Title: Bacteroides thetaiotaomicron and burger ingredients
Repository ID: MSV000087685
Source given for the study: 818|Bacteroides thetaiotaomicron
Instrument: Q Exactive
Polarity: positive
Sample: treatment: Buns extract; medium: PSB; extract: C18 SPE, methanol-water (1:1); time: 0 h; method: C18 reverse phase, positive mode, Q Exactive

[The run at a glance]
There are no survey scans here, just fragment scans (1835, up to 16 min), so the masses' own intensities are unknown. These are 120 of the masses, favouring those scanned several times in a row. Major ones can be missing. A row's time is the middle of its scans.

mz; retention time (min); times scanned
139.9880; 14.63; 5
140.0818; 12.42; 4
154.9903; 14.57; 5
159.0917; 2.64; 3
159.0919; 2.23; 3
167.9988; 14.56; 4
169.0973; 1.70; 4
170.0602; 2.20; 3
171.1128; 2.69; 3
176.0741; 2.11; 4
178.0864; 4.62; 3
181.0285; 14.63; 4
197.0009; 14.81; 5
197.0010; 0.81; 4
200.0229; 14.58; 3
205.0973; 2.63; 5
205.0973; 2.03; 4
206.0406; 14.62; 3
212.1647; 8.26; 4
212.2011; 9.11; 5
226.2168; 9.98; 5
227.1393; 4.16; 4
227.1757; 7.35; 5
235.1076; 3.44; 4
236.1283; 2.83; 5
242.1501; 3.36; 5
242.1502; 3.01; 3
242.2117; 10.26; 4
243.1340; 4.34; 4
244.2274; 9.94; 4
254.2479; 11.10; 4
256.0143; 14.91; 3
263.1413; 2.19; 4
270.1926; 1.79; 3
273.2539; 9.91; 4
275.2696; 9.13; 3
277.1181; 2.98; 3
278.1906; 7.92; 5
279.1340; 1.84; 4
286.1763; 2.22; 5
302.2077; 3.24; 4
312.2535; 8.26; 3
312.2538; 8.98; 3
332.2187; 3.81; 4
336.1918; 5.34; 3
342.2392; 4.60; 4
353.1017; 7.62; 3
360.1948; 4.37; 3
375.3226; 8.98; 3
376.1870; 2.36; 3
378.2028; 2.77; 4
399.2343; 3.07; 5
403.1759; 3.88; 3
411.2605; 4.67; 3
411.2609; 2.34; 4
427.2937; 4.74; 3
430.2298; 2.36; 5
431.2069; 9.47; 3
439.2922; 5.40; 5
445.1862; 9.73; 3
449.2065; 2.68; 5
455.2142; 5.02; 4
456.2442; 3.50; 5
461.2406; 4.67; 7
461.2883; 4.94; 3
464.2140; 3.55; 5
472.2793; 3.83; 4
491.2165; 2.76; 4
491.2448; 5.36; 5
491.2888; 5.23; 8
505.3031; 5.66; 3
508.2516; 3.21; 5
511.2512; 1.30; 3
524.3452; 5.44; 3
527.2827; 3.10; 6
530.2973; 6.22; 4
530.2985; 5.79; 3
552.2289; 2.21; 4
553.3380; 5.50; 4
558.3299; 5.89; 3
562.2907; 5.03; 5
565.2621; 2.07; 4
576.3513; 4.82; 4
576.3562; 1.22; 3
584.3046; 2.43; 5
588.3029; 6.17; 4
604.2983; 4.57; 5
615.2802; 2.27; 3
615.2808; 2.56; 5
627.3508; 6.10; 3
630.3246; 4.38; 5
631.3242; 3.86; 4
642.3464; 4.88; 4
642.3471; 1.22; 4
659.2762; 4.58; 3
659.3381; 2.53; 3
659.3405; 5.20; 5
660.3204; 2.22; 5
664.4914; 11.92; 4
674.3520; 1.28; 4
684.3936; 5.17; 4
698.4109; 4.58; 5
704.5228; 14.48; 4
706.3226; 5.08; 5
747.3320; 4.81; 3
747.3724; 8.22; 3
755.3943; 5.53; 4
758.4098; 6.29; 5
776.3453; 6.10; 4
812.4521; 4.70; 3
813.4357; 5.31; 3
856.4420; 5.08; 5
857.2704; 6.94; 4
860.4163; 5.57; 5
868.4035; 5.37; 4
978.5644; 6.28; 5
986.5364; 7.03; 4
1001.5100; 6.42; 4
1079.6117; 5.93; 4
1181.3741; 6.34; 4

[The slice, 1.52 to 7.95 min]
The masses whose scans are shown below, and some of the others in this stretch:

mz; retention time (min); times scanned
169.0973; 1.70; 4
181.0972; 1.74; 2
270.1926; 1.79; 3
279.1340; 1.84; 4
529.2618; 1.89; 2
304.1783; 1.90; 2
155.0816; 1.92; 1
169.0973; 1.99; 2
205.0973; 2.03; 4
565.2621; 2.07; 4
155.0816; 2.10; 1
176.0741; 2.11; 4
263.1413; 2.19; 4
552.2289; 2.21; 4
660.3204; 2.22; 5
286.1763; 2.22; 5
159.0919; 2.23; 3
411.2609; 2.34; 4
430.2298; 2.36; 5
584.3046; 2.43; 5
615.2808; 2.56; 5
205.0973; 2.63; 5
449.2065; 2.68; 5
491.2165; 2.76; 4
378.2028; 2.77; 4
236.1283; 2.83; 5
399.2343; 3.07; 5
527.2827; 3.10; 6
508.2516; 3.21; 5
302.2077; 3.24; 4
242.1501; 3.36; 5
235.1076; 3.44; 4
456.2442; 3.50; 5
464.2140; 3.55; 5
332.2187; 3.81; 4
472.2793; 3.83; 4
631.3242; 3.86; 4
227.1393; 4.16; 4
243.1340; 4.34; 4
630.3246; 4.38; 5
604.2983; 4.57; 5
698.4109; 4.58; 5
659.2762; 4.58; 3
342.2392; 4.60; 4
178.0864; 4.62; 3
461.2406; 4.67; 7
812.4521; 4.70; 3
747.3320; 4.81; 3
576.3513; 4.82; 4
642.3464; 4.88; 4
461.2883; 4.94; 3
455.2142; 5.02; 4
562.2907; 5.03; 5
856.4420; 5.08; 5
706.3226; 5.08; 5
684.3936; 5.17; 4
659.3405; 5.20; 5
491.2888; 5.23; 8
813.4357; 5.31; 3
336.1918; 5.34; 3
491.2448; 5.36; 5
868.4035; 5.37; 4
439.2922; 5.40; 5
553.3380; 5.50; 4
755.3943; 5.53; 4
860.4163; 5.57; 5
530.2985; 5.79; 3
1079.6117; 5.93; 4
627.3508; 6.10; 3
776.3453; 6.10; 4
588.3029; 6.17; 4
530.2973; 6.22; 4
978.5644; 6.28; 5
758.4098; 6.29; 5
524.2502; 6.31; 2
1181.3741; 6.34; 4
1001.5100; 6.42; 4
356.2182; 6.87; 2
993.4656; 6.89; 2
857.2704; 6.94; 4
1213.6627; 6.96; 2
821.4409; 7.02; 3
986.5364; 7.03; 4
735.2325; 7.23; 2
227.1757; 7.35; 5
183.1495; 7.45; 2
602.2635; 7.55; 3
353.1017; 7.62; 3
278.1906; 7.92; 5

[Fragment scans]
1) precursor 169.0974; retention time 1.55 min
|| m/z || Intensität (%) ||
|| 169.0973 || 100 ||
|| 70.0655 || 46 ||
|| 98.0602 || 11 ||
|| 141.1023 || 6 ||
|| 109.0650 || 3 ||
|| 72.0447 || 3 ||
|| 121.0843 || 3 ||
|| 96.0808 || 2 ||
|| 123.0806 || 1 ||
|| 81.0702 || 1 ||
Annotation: Likely Cyclo(-Ala-Pro), CC1N=C(O)C2CCCN2C1=O (C8H12N2O2, [M+H]+).
Candidates for C8H12N2O2 [M+H]+, with the chance of each:
  Cyclo(-Ala-Pro), CC1N=C(O)C2CCCN2C1=O (0.71)
  not listed (0.29)
Annotated peaks:
  m/z 169.0973 C8H13N2O2+ (precursor)
  m/z 141.1023 C7H13N2O+ loss of CO
  m/z 109.0650 C7H9O+ loss of CH4N2O
  m/z 98.0602 C5H8NO+ loss of C3H5NO
  m/z 72.0447 C3H6NO+ loss of C5H7NO
  m/z 70.0655 C4H8N+ pyrrolinium (proline/pyrrolidine immonium)

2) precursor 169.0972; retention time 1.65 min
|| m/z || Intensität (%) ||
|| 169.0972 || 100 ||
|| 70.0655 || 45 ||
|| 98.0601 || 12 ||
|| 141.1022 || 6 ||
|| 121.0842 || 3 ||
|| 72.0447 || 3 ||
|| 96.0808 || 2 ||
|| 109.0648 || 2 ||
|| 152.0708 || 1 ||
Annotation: Likely Cyclo(-Ala-Pro), CC1N=C(O)C2CCCN2C1=O (C8H12N2O2, [M+H]+). Class: Carboxylic acids and derivatives.
Candidates for C8H12N2O2 [M+H]+, with the chance of each:
  Cyclo(-Ala-Pro), CC1N=C(O)C2CCCN2C1=O (0.71)
  not listed (0.29)
Annotated peaks:
  m/z 169.0972 C8H13N2O2+ (precursor)
  m/z 141.1022 C7H13N2O+ loss of CO
  m/z 98.0601 C5H8NO+ loss of C3H5NO
  m/z 72.0447 C3H6NO+ loss of C5H7NO
  m/z 70.0655 C4H8N+ pyrrolinium (proline/pyrrolidine immonium)

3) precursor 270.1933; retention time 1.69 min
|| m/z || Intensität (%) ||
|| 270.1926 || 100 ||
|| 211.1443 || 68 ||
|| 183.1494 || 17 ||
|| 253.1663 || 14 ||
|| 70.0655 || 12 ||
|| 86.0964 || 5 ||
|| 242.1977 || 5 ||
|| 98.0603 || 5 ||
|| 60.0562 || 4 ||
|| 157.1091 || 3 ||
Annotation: [M+H]+ of C12H23N5O2; a weak lead is cyclo(L-Leu-Arg), CC(C)CC1NC(=O)C(CCCNC(=N)N)NC1=O or something close to it.
Candidates for C12H23N5O2 [M+H]+, with the chance of each:
  cyclo(L-Leu-Arg), CC(C)CC1NC(=O)C(CCCNC(=N)N)NC1=O (0.36)
  CCC(C)C1NC(=O)C(CCCNC(=N)N)NC1=O (in silico) (0.08)
  not listed (0.56)
Annotated peaks:
  m/z 270.1926 C12H24N5O2+ (precursor)
  m/z 253.1663 C12H21N4O2+ loss of NH3
  m/z 242.1977 C11H24N5O+ loss of CO
  m/z 211.1443 C11H19N2O2+ loss of CH5N3
  m/z 183.1494 C10H19N2O+ loss of C2H5N3O
  m/z 157.1091 C6H13N4O+
  m/z 98.0603 C5H8NO+
  m/z 86.0964 C5H12N+
  m/z 70.0655 C4H8N+

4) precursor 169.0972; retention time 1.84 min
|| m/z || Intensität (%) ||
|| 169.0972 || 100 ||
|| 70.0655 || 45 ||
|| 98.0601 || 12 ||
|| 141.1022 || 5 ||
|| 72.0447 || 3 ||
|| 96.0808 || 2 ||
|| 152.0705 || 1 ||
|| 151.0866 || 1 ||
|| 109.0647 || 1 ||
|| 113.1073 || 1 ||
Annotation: Likely Cyclo(-Ala-Pro), CC1N=C(O)C2CCCN2C1=O (C8H12N2O2, [M+H]+). Class: Carboxylic acids and derivatives.
Candidates for C8H12N2O2 [M+H]+, with the chance of each:
  Cyclo(-Ala-Pro), CC1N=C(O)C2CCCN2C1=O (0.71)
  not listed (0.29)
Annotated peaks:
  m/z 169.0972 C8H13N2O2+ (precursor)
  m/z 141.1022 C7H13N2O+ loss of CO
  m/z 98.0601 C5H8NO+ loss of C3H5NO
  m/z 96.0808 C6H10N+ loss of C2H3NO2
  m/z 72.0447 C3H6NO+ loss of C5H7NO
  m/z 70.0655 C4H8N+ pyrrolinium (proline/pyrrolidine immonium)

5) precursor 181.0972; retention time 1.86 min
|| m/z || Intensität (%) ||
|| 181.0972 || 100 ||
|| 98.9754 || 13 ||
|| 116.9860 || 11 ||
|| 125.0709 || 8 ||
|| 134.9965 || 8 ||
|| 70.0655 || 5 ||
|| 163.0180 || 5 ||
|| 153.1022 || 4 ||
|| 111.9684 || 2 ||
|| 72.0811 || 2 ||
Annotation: Ion formula C9H13N2O2+; adduct and structure open. This scan alone may not settle the call.

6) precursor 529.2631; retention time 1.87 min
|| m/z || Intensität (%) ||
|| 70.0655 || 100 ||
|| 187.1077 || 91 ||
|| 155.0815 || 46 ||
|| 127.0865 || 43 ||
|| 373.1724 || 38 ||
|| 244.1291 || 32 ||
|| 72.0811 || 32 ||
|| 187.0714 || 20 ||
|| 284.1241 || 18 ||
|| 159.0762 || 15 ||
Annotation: Ion C22H37N6O9+, likely [M+H]+ of C22H36N6O9; structure open.
Annotated peaks:
  m/z 373.1724 C15H25N4O7+
  m/z 284.1241 C12H18N3O5+
  m/z 244.1291 C10H18N3O4+
  m/z 187.1077 C8H15N2O3+
  m/z 187.0714 C7H11N2O4+
  m/z 159.0762 C6H11N2O3+
  m/z 155.0815 C7H11N2O2+
  m/z 127.0865 C6H11N2O+
  m/z 72.0811 C4H10N+
  m/z 70.0655 C4H8N+

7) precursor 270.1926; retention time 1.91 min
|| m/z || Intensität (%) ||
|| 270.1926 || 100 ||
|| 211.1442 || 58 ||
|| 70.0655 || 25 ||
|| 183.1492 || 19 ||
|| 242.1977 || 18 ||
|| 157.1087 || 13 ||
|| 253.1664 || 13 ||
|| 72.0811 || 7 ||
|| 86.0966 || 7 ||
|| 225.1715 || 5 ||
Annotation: [M+H]+ of C12H23N5O2; a weak lead is cyclo(L-Leu-Arg), CC(C)CC1NC(=O)C(CCCNC(=N)N)NC1=O or something close to it.
Annotated peaks:
  m/z 270.1926 C12H24N5O2+ (precursor)
  m/z 253.1664 C12H21N4O2+ loss of NH3
  m/z 242.1977 C11H24N5O+ loss of CO
  m/z 225.1715 C11H21N4O+ loss of CH3NO
  m/z 211.1442 C11H19N2O2+ loss of CH5N3
  m/z 183.1492 C10H19N2O+ loss of C2H5N3O
  m/z 157.1087 C6H13N4O+
  m/z 86.0966 C5H12N+
  m/z 72.0811 C4H10N+
  m/z 70.0655 C4H8N+

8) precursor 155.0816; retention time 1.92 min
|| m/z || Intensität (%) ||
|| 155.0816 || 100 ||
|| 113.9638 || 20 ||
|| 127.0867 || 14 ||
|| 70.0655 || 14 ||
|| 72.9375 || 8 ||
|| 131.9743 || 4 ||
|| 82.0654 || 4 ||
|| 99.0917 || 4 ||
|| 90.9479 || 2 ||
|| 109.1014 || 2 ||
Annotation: Ion formula C7H11N2O2+; adduct and structure open. Class: Carboxylic acids and derivatives.
Annotated peaks:
  m/z 155.0816 C7H11N2O2+ (precursor)
  m/z 127.0867 C6H11N2O+ loss of CO
  m/z 99.0917 C5H11N2+ loss of C2O2
  m/z 82.0654 C5H8N+ loss of C2H3NO2
  m/z 70.0655 C4H8N+ loss of C3H3NO2

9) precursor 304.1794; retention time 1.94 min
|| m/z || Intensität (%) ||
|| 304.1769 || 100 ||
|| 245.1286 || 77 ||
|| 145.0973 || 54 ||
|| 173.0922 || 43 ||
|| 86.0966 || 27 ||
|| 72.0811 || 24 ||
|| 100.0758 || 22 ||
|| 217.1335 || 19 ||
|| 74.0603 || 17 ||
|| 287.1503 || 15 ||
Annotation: Ion formula probably C15H22N5O2+.
Candidates for C15H21N5O2 [M+H]+, with the chance of each:
  N=C(N)NCCCC1NC(=O)C(Cc2ccccc2)NC1=O (0.17)
  not listed (0.83)
Annotated peaks:
  m/z 304.1769 C15H22N5O2+ (precursor)
  m/z 287.1503 C15H19N4O2+ loss of NH3
  m/z 245.1286 C14H17N2O2+ loss of CH5N3
  m/z 217.1335 C13H17N2O+ loss of C2H5N3O
  m/z 145.0973 C6H13N2O2+
  m/z 100.0758 C5H10NO+
  m/z 86.0966 C5H12N+
  m/z 74.0603 C3H8NO+
  m/z 72.0811 C4H10N+

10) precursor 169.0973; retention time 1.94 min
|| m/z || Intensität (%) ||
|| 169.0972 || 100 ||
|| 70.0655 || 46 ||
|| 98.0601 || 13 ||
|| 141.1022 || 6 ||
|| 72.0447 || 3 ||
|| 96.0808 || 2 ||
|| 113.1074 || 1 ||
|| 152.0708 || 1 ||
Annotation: Likely Cyclo(-Ala-Pro), CC1N=C(O)C2CCCN2C1=O (C8H12N2O2, [M+H]+).
Candidates for C8H12N2O2 [M+H]+, with the chance of each:
  Cyclo(-Ala-Pro), CC1N=C(O)C2CCCN2C1=O (0.71)
  not listed (0.29)
Annotated peaks:
  m/z 169.0972 C8H13N2O2+ (precursor)
  m/z 141.1022 C7H13N2O+ loss of CO
  m/z 98.0601 C5H8NO+ loss of C3H5NO
  m/z 72.0447 C3H6NO+ loss of C5H7NO
  m/z 70.0655 C4H8N+ pyrrolinium (proline/pyrrolidine immonium)

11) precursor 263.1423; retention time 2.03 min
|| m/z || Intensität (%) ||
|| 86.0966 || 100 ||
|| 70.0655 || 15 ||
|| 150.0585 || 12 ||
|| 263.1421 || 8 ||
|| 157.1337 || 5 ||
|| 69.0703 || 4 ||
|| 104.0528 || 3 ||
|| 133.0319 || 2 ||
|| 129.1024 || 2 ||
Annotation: Ion C11H23N2O3S+, likely [M+H]+ of C11H22N2O3S; structure open.
Candidates for C11H22N2O3S [M+H]+, with the chance of each:
  Leu-met, CSCCC(NC(=O)C(N)CC(C)C)C(=O)O (0.17)
  H-Ile-Met-OH, CCC(C)C(N)C(=O)NC(CCSC)C(=O)O (0.07)
  not listed (0.76)
Annotated peaks:
  m/z 263.1421 C11H23N2O3S+ (precursor)
  m/z 157.1337 C8H17N2O+
  m/z 150.0585 C5H12NO2S+
  m/z 86.0966 C5H12N+
  m/z 70.0655 C4H8N+

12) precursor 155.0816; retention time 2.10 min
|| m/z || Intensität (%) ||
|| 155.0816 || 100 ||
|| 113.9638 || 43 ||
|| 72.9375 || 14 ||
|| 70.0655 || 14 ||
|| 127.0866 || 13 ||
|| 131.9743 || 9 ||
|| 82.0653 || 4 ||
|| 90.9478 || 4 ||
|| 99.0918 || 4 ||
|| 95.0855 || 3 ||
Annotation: Ion formula C7H11N2O2+; adduct and structure open.

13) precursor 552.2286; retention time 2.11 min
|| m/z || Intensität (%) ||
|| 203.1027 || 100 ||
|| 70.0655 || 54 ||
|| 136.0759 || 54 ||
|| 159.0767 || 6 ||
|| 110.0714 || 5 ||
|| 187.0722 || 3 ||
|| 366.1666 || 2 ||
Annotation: [M+H]+ of C24H33N5O10; a weak lead is CC(NC(=O)C(N)CC(=O)O)C(=O)NC(Cc1ccc(O)cc1)C(=O)N1CCCC1C(=O)NC(CO)C(=O)O or something close to it.
Candidates for C24H33N5O10 [M+H]+, with the chance of each:
  CC(NC(=O)C(N)CC(=O)O)C(=O)NC(Cc1ccc(O)cc1)C(=O)N1CCCC1C(=O)NC(CO)C(=O)O (0.24)
  NCC(=O)NC(CCC(=O)O)C(=O)NC(Cc1ccc(O)cc1)C(=O)N1CCCC1C(=O)NC(CO)C(=O)O (in silico) (0.03)
  not listed (0.73)
Annotated peaks:
  m/z 203.1027 C8H15N2O4+
  m/z 159.0767 C6H11N2O3+
  m/z 136.0759 C8H10NO+
  m/z 110.0714 C5H8N3+
  m/z 70.0655 C4H8N+

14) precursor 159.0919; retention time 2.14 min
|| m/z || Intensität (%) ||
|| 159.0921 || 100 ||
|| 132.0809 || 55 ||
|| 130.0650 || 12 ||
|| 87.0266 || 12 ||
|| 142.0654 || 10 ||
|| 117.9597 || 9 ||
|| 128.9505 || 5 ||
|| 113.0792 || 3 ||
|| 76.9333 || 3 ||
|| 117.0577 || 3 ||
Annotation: Ion formula C10H11N2+; adduct and structure open. This scan alone may not settle the call.
Annotated peaks:
  m/z 159.0921 C10H11N2+ (precursor)
  m/z 142.0654 C10H8N+ loss of NH3
  m/z 132.0809 C9H10N+ loss of HCN
  m/z 130.0650 C9H8N+ loss of CH3N

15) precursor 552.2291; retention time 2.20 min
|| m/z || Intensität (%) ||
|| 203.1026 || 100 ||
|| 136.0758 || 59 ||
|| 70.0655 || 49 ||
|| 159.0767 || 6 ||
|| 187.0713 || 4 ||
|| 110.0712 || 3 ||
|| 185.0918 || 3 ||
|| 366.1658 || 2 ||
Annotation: [M+H]+ of C24H33N5O10; a weak lead is CC(NC(=O)C(N)CC(=O)O)C(=O)NC(Cc1ccc(O)cc1)C(=O)N1CCCC1C(=O)NC(CO)C(=O)O or something close to it.
Candidates for C24H33N5O10 [M+H]+, with the chance of each:
  CC(NC(=O)C(N)CC(=O)O)C(=O)NC(Cc1ccc(O)cc1)C(=O)N1CCCC1C(=O)NC(CO)C(=O)O (0.24)
  NCC(=O)NC(CCC(=O)O)C(=O)NC(Cc1ccc(O)cc1)C(=O)N1CCCC1C(=O)NC(CO)C(=O)O (in silico) (0.03)
  not listed (0.73)
Annotated peaks:
  m/z 203.1026 C8H15N2O4+
  m/z 159.0767 C6H11N2O3+
  m/z 136.0758 C8H10NO+
  m/z 70.0655 C4H8N+

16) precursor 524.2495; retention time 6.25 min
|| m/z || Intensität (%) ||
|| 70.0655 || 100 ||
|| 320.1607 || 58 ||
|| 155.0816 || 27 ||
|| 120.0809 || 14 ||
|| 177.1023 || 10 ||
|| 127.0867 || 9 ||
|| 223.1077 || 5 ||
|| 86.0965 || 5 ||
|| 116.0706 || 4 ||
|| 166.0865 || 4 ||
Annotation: Ion C27H34N5O6+, likely [M+H]+ of C27H33N5O6; structure open.
Candidates for C27H33N5O6 [M+H]+, with the chance of each:
  NCC(=O)NC(Cc1ccccc1)C(=O)N1CCCC1C(=O)NCC(=O)NC(Cc1ccccc1)C(=O)O (in silico) (0.21)
  not listed (0.79)
Annotated peaks:
  m/z 320.1607 C16H22N3O4+
  m/z 223.1077 C11H15N2O3+
  m/z 177.1023 C10H13N2O+
  m/z 155.0816 C7H11N2O2+
  m/z 127.0867 C6H11N2O+
  m/z 120.0809 C8H10N+
  m/z 116.0706 C5H10NO2+
  m/z 86.0965 C5H12N+
  m/z 70.0655 C4H8N+

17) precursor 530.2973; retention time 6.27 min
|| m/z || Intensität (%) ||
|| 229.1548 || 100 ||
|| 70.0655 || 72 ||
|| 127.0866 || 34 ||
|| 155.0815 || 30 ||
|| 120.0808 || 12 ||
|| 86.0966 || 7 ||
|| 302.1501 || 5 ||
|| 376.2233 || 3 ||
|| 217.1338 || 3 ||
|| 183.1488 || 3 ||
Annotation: Ion C27H40N5O6+, likely [M+H]+ of C27H39N5O6; structure open.
Candidates for C27H39N5O6 [M+H]+, with the chance of each:
  CCC(C)C(NC(=O)C1CCCN1C(=O)C(Cc1ccccc1)NC(=O)C1CCCN1C(=O)CN)C(=O)O (0.49)
  CC(C)CC(NC(=O)C1CCCN1C(=O)C(Cc1ccccc1)NC(=O)C1CCCN1C(=O)CN)C(=O)O (0.21)
  not listed (0.30)
Annotated peaks:
  m/z 302.1501 C16H20N3O3+
  m/z 229.1548 C11H21N2O3+
  m/z 155.0815 C7H11N2O2+
  m/z 127.0866 C6H11N2O+
  m/z 120.0808 C8H10N+
  m/z 86.0966 C5H12N+
  m/z 70.0655 C4H8N+

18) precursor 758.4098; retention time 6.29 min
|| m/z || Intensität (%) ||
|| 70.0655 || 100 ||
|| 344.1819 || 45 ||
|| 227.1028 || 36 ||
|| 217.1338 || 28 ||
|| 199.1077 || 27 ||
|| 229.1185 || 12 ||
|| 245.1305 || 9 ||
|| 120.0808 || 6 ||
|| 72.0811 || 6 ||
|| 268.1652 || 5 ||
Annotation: Ion formula C37H56N7O10+; adduct and structure open.
Annotated peaks:
  m/z 268.1652 C13H22N3O3+
  m/z 229.1185 C10H17N2O4+
  m/z 227.1028 C10H15N2O4+
  m/z 217.1338 C13H17N2O+
  m/z 199.1077 C9H15N2O3+
  m/z 120.0808 C8H10N+
  m/z 72.0811 C4H10N+
  m/z 70.0655 C4H8N+

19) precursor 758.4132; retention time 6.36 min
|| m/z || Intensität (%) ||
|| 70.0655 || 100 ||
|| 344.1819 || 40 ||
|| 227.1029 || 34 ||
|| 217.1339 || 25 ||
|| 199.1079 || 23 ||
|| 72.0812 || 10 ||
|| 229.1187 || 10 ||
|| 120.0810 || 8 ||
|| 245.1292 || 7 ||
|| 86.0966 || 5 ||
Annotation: Ion formula C37H56N7O10+; adduct and structure open. Class: Carboxylic acids and derivatives.
Annotated peaks:
  m/z 245.1292 C14H17N2O2+
  m/z 227.1029 C10H15N2O4+
  m/z 217.1339 C13H17N2O+
  m/z 199.1079 C9H15N2O3+
  m/z 120.0810 C8H10N+
  m/z 86.0966 C5H12N+
  m/z 72.0812 C4H10N+
  m/z 70.0655 C4H8N+

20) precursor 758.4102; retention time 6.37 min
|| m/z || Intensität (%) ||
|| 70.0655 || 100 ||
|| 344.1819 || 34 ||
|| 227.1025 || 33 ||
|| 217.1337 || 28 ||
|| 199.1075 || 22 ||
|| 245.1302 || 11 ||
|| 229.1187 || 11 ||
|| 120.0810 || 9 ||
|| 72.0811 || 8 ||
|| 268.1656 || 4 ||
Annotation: Ion formula C37H56N7O10+; adduct and structure open. Class: Carboxylic acids and derivatives.
Annotated peaks:
  m/z 268.1656 C13H22N3O3+
  m/z 227.1025 C10H15N2O4+
  m/z 217.1337 C13H17N2O+
  m/z 199.1075 C9H15N2O3+
  m/z 120.0810 C8H10N+
  m/z 72.0811 C4H10N+
  m/z 70.0655 C4H8N+

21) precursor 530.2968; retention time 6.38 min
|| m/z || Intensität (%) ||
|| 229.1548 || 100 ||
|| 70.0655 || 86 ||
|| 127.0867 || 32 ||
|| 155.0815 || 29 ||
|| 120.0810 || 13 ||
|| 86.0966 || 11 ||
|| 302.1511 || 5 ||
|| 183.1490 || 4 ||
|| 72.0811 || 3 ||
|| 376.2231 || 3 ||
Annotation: Ion C27H40N5O6+, likely [M+H]+ of C27H39N5O6; structure open.
Candidates for C27H39N5O6 [M+H]+, with the chance of each:
  CCC(C)C(NC(=O)C1CCCN1C(=O)C(Cc1ccccc1)NC(=O)C1CCCN1C(=O)CN)C(=O)O (0.49)
  CC(C)CC(NC(=O)C1CCCN1C(=O)C(Cc1ccccc1)NC(=O)C1CCCN1C(=O)CN)C(=O)O (0.21)
  not listed (0.30)
Annotated peaks:
  m/z 302.1511 C16H20N3O3+
  m/z 229.1548 C11H21N2O3+
  m/z 183.1490 C10H19N2O+
  m/z 155.0815 C7H11N2O2+
  m/z 127.0867 C6H11N2O+
  m/z 120.0810 C8H10N+
  m/z 86.0966 C5H12N+
  m/z 70.0655 C4H8N+

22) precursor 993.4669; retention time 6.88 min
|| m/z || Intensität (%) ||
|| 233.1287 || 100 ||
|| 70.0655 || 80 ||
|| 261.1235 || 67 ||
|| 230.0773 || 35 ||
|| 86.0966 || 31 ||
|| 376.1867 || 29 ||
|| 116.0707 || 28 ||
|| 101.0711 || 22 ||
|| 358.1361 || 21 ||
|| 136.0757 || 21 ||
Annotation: Ion formula C47H65N10O14+; adduct and structure open.
Annotated peaks:
  m/z 261.1235 C14H17N2O3+
  m/z 233.1287 C13H17N2O2+
  m/z 230.0773 C8H12N3O5+
  m/z 136.0757 C8H10NO+
  m/z 116.0707 C5H10NO2+
  m/z 101.0711 C4H9N2O+
  m/z 86.0966 C5H12N+
  m/z 70.0655 C4H8N+

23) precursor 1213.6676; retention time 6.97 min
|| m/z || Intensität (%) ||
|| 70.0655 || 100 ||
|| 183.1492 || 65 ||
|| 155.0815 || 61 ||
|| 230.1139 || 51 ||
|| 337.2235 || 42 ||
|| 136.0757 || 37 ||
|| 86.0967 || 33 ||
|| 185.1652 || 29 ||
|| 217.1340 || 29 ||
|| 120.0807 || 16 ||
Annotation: Ion C61H89N12O14+, likely [M+H]+ of C61H88N12O14; structure open.
Candidates for C61H88N12O14 [M+H]+, with the chance of each:
  CCC(C)C(NC(=O)C1CCCN1C(=O)CNC(=O)C1CCCN1C(=O)C(Cc1ccccc1)NC(=O)C1CCCN1C(=O)C(Cc1ccc(O)cc1)NC(=O)C(NC(=O)C(N)CC(C)C)C(C)C)C(=O)N1CCCC1C(=O)NC(CC(N)=O)C(=O)O (0.49)
  not listed (0.51)
Annotated peaks:
  m/z 230.1139 C9H16N3O4+
  m/z 217.1340 C13H17N2O+
  m/z 185.1652 C10H21N2O+
  m/z 183.1492 C10H19N2O+
  m/z 155.0815 C7H11N2O2+
  m/z 136.0757 C8H10NO+
  m/z 120.0807 C8H10N+
  m/z 86.0967 C5H12N+
  m/z 70.0655 C4H8N+

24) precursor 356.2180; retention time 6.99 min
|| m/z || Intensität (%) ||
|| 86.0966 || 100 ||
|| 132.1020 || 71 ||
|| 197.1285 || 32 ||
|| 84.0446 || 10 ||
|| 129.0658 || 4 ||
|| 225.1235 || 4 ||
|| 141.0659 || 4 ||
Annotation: Ion formula C17H30N3O5+; adduct and structure open.
Annotated peaks:
  m/z 225.1235 C11H17N2O3+
  m/z 197.1285 C10H17N2O2+
  m/z 132.1020 C6H14NO2+
  m/z 129.0658 C5H9N2O2+
  m/z 86.0966 C5H12N+
  m/z 84.0446 C4H6NO+

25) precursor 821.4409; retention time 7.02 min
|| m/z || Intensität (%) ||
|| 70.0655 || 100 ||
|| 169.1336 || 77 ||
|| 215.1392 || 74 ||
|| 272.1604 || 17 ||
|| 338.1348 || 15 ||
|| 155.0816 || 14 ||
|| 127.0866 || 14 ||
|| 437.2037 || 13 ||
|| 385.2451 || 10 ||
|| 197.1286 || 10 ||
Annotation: Ion C38H61N8O12+, likely [M+H]+ of C38H60N8O12; structure open.
Candidates for C38H60N8O12 [M+H]+, with the chance of each:
  CC(C)CC(NC(=O)C(NC(=O)C1CCCN1C(=O)C(CCC(=O)O)NC(=O)C1CCC(=O)N1)C(C)C)C(=O)NCC(=O)N1CCCC1C(=O)NC(C(=O)O)C(C)C (in silico) (0.19)
  not listed (0.81)
Annotated peaks:
  m/z 272.1604 C12H22N3O4+
  m/z 215.1392 C10H19N2O3+
  m/z 197.1286 C10H17N2O2+
  m/z 169.1336 C9H17N2O+
  m/z 155.0816 C7H11N2O2+
  m/z 127.0866 C6H11N2O+
  m/z 70.0655 C4H8N+

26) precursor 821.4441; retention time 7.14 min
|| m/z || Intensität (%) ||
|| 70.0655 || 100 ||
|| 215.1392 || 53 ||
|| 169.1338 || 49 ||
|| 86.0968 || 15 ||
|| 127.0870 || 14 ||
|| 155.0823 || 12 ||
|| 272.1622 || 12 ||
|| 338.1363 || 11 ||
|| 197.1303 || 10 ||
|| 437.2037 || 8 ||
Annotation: Ion C38H61N8O12+, likely [M+H]+ of C38H60N8O12; structure open.
Candidates for C38H60N8O12 [M+H]+, with the chance of each:
  CC(C)CC(NC(=O)C(NC(=O)C1CCCN1C(=O)C(CCC(=O)O)NC(=O)C1CCC(=O)N1)C(C)C)C(=O)NCC(=O)N1CCCC1C(=O)NC(C(=O)O)C(C)C (in silico) (0.19)
  not listed (0.81)
Annotated peaks:
  m/z 272.1622 C13H18N7+
  m/z 215.1392 C10H19N2O3+
  m/z 169.1338 C9H17N2O+
  m/z 155.0823 C7H11N2O2+
  m/z 127.0870 C6H11N2O+
  m/z 86.0968 C5H12N+
  m/z 70.0655 C4H8N+

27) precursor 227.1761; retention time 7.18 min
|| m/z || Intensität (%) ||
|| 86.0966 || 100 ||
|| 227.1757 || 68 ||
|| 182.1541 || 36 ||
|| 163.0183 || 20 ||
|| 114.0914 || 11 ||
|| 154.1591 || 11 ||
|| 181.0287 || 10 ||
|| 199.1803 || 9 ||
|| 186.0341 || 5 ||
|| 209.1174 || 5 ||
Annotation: Ion formula C12H23N2O2+; adduct and structure open.
Annotated peaks:
  m/z 227.1757 C12H23N2O2+ (precursor)
  m/z 199.1803 C11H23N2O+ loss of CO
  m/z 182.1541 C11H20NO+ loss of CH3NO
  m/z 154.1591 C10H20N+ loss of C2H3NO2
  m/z 114.0914 C6H12NO+
  m/z 86.0966 C5H12N+

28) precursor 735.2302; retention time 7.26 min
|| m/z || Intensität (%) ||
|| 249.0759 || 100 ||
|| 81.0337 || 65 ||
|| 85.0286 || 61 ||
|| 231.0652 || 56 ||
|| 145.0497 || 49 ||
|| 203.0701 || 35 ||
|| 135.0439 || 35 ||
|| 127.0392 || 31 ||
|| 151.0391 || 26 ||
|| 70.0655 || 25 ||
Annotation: Level 4: C26H43N2O22+.
Annotated peaks:
  m/z 249.0759 C13H13O5+
  m/z 231.0652 C13H11O4+
  m/z 203.0701 C12H11O3+
  m/z 151.0391 C8H7O3+
  m/z 145.0497 C6H9O4+
  m/z 135.0439 C8H7O2+
  m/z 127.0392 C6H7O3+
  m/z 85.0286 C4H5O2+
  m/z 81.0337 C5H5O+
  m/z 70.0655 C4H8N+

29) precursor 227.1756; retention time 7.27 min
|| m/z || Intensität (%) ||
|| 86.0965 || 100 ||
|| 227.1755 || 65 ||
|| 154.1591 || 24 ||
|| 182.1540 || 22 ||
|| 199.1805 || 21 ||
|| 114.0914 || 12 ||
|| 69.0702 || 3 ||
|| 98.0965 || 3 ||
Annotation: Ion formula C12H23N2O2+; adduct and structure open.
Annotated peaks:
  m/z 227.1755 C12H23N2O2+ (precursor)
  m/z 199.1805 C11H23N2O+ loss of CO
  m/z 182.1540 C11H20NO+ loss of CH3NO
  m/z 154.1591 C10H20N+ loss of C2H3NO2
  m/z 114.0914 C6H12NO+
  m/z 86.0965 C5H12N+

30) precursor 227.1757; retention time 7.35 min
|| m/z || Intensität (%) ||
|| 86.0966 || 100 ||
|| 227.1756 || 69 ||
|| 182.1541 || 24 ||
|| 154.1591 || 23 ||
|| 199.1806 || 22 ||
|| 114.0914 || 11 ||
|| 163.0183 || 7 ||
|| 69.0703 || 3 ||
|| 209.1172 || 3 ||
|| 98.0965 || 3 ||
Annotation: Ion formula C12H23N2O2+; adduct and structure open.
Annotated peaks:
  m/z 227.1756 C12H23N2O2+ (precursor)
  m/z 199.1806 C11H23N2O+ loss of CO
  m/z 182.1541 C11H20NO+ loss of CH3NO
  m/z 154.1591 C10H20N+ loss of C2H3NO2
  m/z 114.0914 C6H12NO+
  m/z 86.0966 C5H12N+

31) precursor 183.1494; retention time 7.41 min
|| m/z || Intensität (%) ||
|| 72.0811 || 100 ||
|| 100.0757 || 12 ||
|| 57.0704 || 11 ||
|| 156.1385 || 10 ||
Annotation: Ion C10H19N2O+, likely [M+H]+ of C10H18N2O; structure open.
Annotated peaks:
  m/z 156.1385 C9H18NO+ loss of HCN
  m/z 100.0757 C5H10NO+ loss of C5H9N
  m/z 72.0811 C4H10N+
  m/z 57.0704 C4H9+

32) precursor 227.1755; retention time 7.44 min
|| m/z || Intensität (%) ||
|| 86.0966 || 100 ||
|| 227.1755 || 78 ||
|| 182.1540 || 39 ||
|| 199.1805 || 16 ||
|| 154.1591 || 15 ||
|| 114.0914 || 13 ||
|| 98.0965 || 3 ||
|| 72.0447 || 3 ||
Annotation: Ion formula C12H23N2O2+; adduct and structure open.
Annotated peaks:
  m/z 227.1755 C12H23N2O2+ (precursor)
  m/z 199.1805 C11H23N2O+ loss of CO
  m/z 182.1540 C11H20NO+ loss of CH3NO
  m/z 154.1591 C10H20N+ loss of C2H3NO2
  m/z 114.0914 C6H12NO+
  m/z 86.0966 C5H12N+

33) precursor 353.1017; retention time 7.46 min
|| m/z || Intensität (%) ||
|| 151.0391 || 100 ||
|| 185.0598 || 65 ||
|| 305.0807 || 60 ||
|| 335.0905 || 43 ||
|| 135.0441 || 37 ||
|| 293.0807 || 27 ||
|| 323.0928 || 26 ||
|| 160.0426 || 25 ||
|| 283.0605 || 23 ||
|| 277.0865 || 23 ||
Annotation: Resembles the [M+H-H2O]+ spectrum of Sesamin (c1cc2c(cc1C1OCC3C(c4ccc5c(c4)OCO5)OCC13)OCO2, m/z 337.1071); the precursor differs by +O. That gives C20H17O6+. Most simply an extra oxygen (hydroxylated or oxidized form), position undetermined. The scaffold is a hypothesis.
Annotated peaks:
  m/z 335.0905 C20H15O5+ loss of H2O
  m/z 323.0928 C19H15O5+ loss of CH2O
  m/z 305.0807 C19H13O4+ loss of CH4O2
  m/z 293.0807 C18H13O4+ loss of C2H4O2
  m/z 283.0605 C16H11O5+ loss of C4H6O
  m/z 277.0865 C18H13O3+ loss of C2H4O3
  m/z 185.0598 C12H9O2+
  m/z 151.0391 C8H7O3+
  m/z 135.0441 C8H7O2+

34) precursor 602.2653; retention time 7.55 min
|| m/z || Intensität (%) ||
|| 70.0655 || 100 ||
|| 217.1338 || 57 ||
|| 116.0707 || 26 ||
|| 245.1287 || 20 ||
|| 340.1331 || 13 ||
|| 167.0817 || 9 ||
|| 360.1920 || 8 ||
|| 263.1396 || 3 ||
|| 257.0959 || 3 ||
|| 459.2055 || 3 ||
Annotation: Ion C29H40N5O7S+, likely [M+H]+ of C29H39N5O7S; structure open. Class: Polypeptides.
Candidates for C29H39N5O7S [M+H]+, with the chance of each:
  CSCCC(NC(=O)C1CCC(=O)N1)C(=O)N1CCCC1C(=O)NC(Cc1ccccc1)C(=O)N1CCCC1C(=O)O (in silico) (0.21)
  not listed (0.79)
Annotated peaks:
  m/z 340.1331 C15H22N3O4S+
  m/z 245.1287 C14H17N2O2+
  m/z 217.1338 C13H17N2O+
  m/z 167.0817 C8H11N2O2+
  m/z 116.0707 C5H10NO2+
  m/z 70.0655 C4H8N+

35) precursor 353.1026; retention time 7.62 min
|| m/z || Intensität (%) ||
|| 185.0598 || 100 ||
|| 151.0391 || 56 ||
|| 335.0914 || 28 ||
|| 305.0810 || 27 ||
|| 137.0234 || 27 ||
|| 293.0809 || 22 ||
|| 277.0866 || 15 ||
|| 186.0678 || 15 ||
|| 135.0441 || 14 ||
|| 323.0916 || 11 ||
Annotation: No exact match. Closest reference: Sesamin, c1cc2c(cc1C1OCC3C(c4ccc5c(c4)OCO5)OCC13)OCO2 ([M+H-H2O]+ 337.1071), shifted by +15.9949 (+O). Ion formula C20H17O6+. The formula is firmer than the structure.
Annotated peaks:
  m/z 335.0914 C20H15O5+ loss of H2O
  m/z 323.0916 C19H15O5+ loss of CH2O
  m/z 305.0810 C19H13O4+ loss of CH4O2
  m/z 293.0809 C18H13O4+ loss of C2H4O2
  m/z 277.0866 C18H13O3+ loss of C2H4O3
  m/z 185.0598 C12H9O2+
  m/z 151.0391 C8H7O3+
  m/z 135.0441 C8H7O2+

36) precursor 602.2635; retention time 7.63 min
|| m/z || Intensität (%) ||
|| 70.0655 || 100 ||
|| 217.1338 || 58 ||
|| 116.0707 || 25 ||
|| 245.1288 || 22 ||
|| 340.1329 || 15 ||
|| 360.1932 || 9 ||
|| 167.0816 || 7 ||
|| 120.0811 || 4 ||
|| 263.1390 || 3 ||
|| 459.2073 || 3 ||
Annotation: Ion C29H40N5O7S+, likely [M+H]+ of C29H39N5O7S; structure open. Class: Polypeptides.
Candidates for C29H39N5O7S [M+H]+, with the chance of each:
  CSCCC(NC(=O)C1CCC(=O)N1)C(=O)N1CCCC1C(=O)NC(Cc1ccccc1)C(=O)N1CCCC1C(=O)O (in silico) (0.21)
  not listed (0.79)
Annotated peaks:
  m/z 340.1329 C15H22N3O4S+
  m/z 245.1288 C14H17N2O2+
  m/z 217.1338 C13H17N2O+
  m/z 167.0816 C8H11N2O2+
  m/z 120.0811 C8H10N+
  m/z 116.0707 C5H10NO2+
  m/z 70.0655 C4H8N+

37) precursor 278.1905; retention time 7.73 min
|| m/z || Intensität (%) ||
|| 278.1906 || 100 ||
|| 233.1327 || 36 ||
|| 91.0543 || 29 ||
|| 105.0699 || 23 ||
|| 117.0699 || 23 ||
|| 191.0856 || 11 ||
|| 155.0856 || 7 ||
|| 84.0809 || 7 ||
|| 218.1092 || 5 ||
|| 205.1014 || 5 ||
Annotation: [M+H]+ of Amitriptyline (C20H23N); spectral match. CN(C)CCC=C1c2ccccc2CCc2ccccc21.
Annotated peaks:
  m/z 278.1906 C20H24N+ (precursor)
  m/z 233.1327 C18H17+ loss of C2H7N
  m/z 218.1092 C17H14+•
  m/z 205.1014 C16H13+ (*C=C1c2ccccc2CCc2ccccc21)
  m/z 191.0856 C15H11+ loss of C5H13N
  m/z 155.0856 C12H11+
  m/z 117.0699 C9H9+
  m/z 105.0699 C8H9+
  m/z 91.0543 C7H7+ benzyl/tropylium
  m/z 84.0809 C5H10N+

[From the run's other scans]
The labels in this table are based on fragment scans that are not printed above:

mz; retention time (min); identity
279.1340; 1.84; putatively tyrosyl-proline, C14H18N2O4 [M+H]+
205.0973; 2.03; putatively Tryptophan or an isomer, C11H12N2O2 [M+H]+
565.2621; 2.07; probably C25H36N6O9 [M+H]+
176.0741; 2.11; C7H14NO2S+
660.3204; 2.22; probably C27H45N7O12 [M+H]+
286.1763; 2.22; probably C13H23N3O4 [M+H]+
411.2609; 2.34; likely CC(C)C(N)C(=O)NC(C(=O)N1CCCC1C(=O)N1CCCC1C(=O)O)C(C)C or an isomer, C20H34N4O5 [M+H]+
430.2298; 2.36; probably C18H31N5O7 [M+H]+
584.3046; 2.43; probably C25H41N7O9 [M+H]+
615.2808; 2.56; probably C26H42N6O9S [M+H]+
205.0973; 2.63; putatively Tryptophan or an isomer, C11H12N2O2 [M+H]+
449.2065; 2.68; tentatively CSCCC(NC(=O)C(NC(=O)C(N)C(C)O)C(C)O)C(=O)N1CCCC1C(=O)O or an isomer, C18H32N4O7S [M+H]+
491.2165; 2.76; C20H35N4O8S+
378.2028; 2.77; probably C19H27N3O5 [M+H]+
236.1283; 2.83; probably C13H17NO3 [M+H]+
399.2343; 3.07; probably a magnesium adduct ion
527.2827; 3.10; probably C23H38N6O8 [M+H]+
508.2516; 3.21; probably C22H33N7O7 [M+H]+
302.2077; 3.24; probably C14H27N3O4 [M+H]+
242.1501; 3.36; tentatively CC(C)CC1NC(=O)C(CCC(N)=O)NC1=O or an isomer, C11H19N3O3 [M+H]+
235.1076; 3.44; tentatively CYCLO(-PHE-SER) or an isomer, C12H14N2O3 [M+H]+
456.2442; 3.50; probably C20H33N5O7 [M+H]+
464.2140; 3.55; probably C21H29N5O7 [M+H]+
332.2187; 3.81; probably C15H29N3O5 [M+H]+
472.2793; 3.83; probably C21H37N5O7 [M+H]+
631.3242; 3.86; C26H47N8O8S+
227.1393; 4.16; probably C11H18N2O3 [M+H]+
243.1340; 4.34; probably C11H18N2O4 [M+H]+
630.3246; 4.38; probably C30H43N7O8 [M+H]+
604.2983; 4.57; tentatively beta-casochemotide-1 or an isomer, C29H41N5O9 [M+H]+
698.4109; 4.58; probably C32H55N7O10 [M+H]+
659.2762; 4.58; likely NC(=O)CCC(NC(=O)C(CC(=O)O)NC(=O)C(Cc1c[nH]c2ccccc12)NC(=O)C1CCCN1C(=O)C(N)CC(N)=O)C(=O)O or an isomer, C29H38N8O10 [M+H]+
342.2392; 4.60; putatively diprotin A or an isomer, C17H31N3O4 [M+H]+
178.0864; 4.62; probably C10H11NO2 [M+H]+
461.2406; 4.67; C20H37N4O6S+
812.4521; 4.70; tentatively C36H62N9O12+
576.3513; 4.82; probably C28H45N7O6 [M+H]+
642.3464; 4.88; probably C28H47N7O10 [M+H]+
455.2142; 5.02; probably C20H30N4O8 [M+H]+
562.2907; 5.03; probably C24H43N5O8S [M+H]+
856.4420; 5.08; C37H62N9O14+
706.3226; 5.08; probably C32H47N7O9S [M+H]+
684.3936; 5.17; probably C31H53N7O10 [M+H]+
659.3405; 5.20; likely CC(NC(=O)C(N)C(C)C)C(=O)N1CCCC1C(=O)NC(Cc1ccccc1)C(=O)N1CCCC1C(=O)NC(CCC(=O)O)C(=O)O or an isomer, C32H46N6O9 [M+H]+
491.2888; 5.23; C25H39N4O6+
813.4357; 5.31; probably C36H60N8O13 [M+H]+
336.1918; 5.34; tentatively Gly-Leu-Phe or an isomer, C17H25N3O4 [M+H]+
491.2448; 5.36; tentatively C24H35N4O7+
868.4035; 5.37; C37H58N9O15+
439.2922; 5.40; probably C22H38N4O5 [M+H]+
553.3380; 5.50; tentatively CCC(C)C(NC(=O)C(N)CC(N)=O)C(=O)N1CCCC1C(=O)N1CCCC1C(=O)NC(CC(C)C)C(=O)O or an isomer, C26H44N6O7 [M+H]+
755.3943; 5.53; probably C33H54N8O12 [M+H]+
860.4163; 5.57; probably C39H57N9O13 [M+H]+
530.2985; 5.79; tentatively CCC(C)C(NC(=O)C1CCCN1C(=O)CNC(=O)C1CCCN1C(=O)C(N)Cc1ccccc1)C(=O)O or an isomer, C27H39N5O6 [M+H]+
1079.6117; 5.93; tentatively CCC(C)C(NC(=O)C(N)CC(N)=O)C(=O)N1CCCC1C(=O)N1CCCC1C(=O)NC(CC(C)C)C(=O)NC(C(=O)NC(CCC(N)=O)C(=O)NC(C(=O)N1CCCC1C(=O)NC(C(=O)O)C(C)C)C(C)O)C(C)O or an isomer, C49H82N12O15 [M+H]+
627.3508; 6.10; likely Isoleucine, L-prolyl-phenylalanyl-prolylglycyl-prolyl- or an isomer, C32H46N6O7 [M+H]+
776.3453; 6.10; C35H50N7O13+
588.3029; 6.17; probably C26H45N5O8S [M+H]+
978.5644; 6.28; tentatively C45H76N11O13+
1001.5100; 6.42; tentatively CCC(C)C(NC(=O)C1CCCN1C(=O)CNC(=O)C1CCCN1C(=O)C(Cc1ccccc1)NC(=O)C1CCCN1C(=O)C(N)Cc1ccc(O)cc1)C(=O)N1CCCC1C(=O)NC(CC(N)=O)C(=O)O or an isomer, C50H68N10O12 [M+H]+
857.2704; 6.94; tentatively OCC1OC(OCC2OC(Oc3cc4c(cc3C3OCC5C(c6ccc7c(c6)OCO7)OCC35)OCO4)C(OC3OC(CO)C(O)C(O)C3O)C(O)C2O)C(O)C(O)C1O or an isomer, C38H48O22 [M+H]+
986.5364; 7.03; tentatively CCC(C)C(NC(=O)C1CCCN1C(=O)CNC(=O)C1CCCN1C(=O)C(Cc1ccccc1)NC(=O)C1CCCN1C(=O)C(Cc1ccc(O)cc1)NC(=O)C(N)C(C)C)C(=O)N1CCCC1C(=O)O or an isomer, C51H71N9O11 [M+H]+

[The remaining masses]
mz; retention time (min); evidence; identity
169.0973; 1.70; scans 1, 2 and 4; likely Cyclo(-Ala-Pro), C8H12N2O2 [M+H]+
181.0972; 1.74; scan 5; probably C9H13N2O2+
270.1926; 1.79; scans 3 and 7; tentatively cyclo(L-Leu-Arg) or an isomer, C12H23N5O2 [M+H]+
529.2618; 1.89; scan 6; probably C22H36N6O9 [M+H]+
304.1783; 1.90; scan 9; tentatively C15H22N5O2+
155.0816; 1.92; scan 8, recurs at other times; C7H11N2O2+ (perhaps background, or a peak's tail)
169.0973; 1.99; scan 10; likely Cyclo(-Ala-Pro), C8H12N2O2 [M+H]+
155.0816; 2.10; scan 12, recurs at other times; probably C7H11N2O2+ (perhaps background, or a peak's tail)
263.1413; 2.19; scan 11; probably C11H22N2O3S [M+H]+
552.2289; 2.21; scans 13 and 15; tentatively CC(NC(=O)C(N)CC(=O)O)C(=O)NC(Cc1ccc(O)cc1)C(=O)N1CCCC1C(=O)NC(CO)C(=O)O or an isomer, C24H33N5O10 [M+H]+
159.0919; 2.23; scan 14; probably C10H11N2+
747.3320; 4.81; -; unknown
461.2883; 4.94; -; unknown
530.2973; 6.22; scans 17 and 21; probably C27H39N5O6 [M+H]+
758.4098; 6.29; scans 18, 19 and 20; C37H56N7O10+
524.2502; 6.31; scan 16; probably C27H33N5O6 [M+H]+
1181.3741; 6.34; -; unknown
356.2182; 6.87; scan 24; C17H30N3O5+
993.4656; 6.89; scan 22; C47H65N10O14+
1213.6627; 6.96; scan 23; probably C61H88N12O14 [M+H]+
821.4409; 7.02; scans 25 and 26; probably C38H60N8O12 [M+H]+
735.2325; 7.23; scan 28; C26H43N2O22+
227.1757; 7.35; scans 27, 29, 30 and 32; C12H23N2O2+
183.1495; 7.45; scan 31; probably C10H18N2O [M+H]+
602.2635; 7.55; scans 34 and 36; probably C29H39N5O7S [M+H]+
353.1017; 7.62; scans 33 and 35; C20H17O6+
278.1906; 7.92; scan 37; putatively Amitriptyline, C20H23N [M+H]+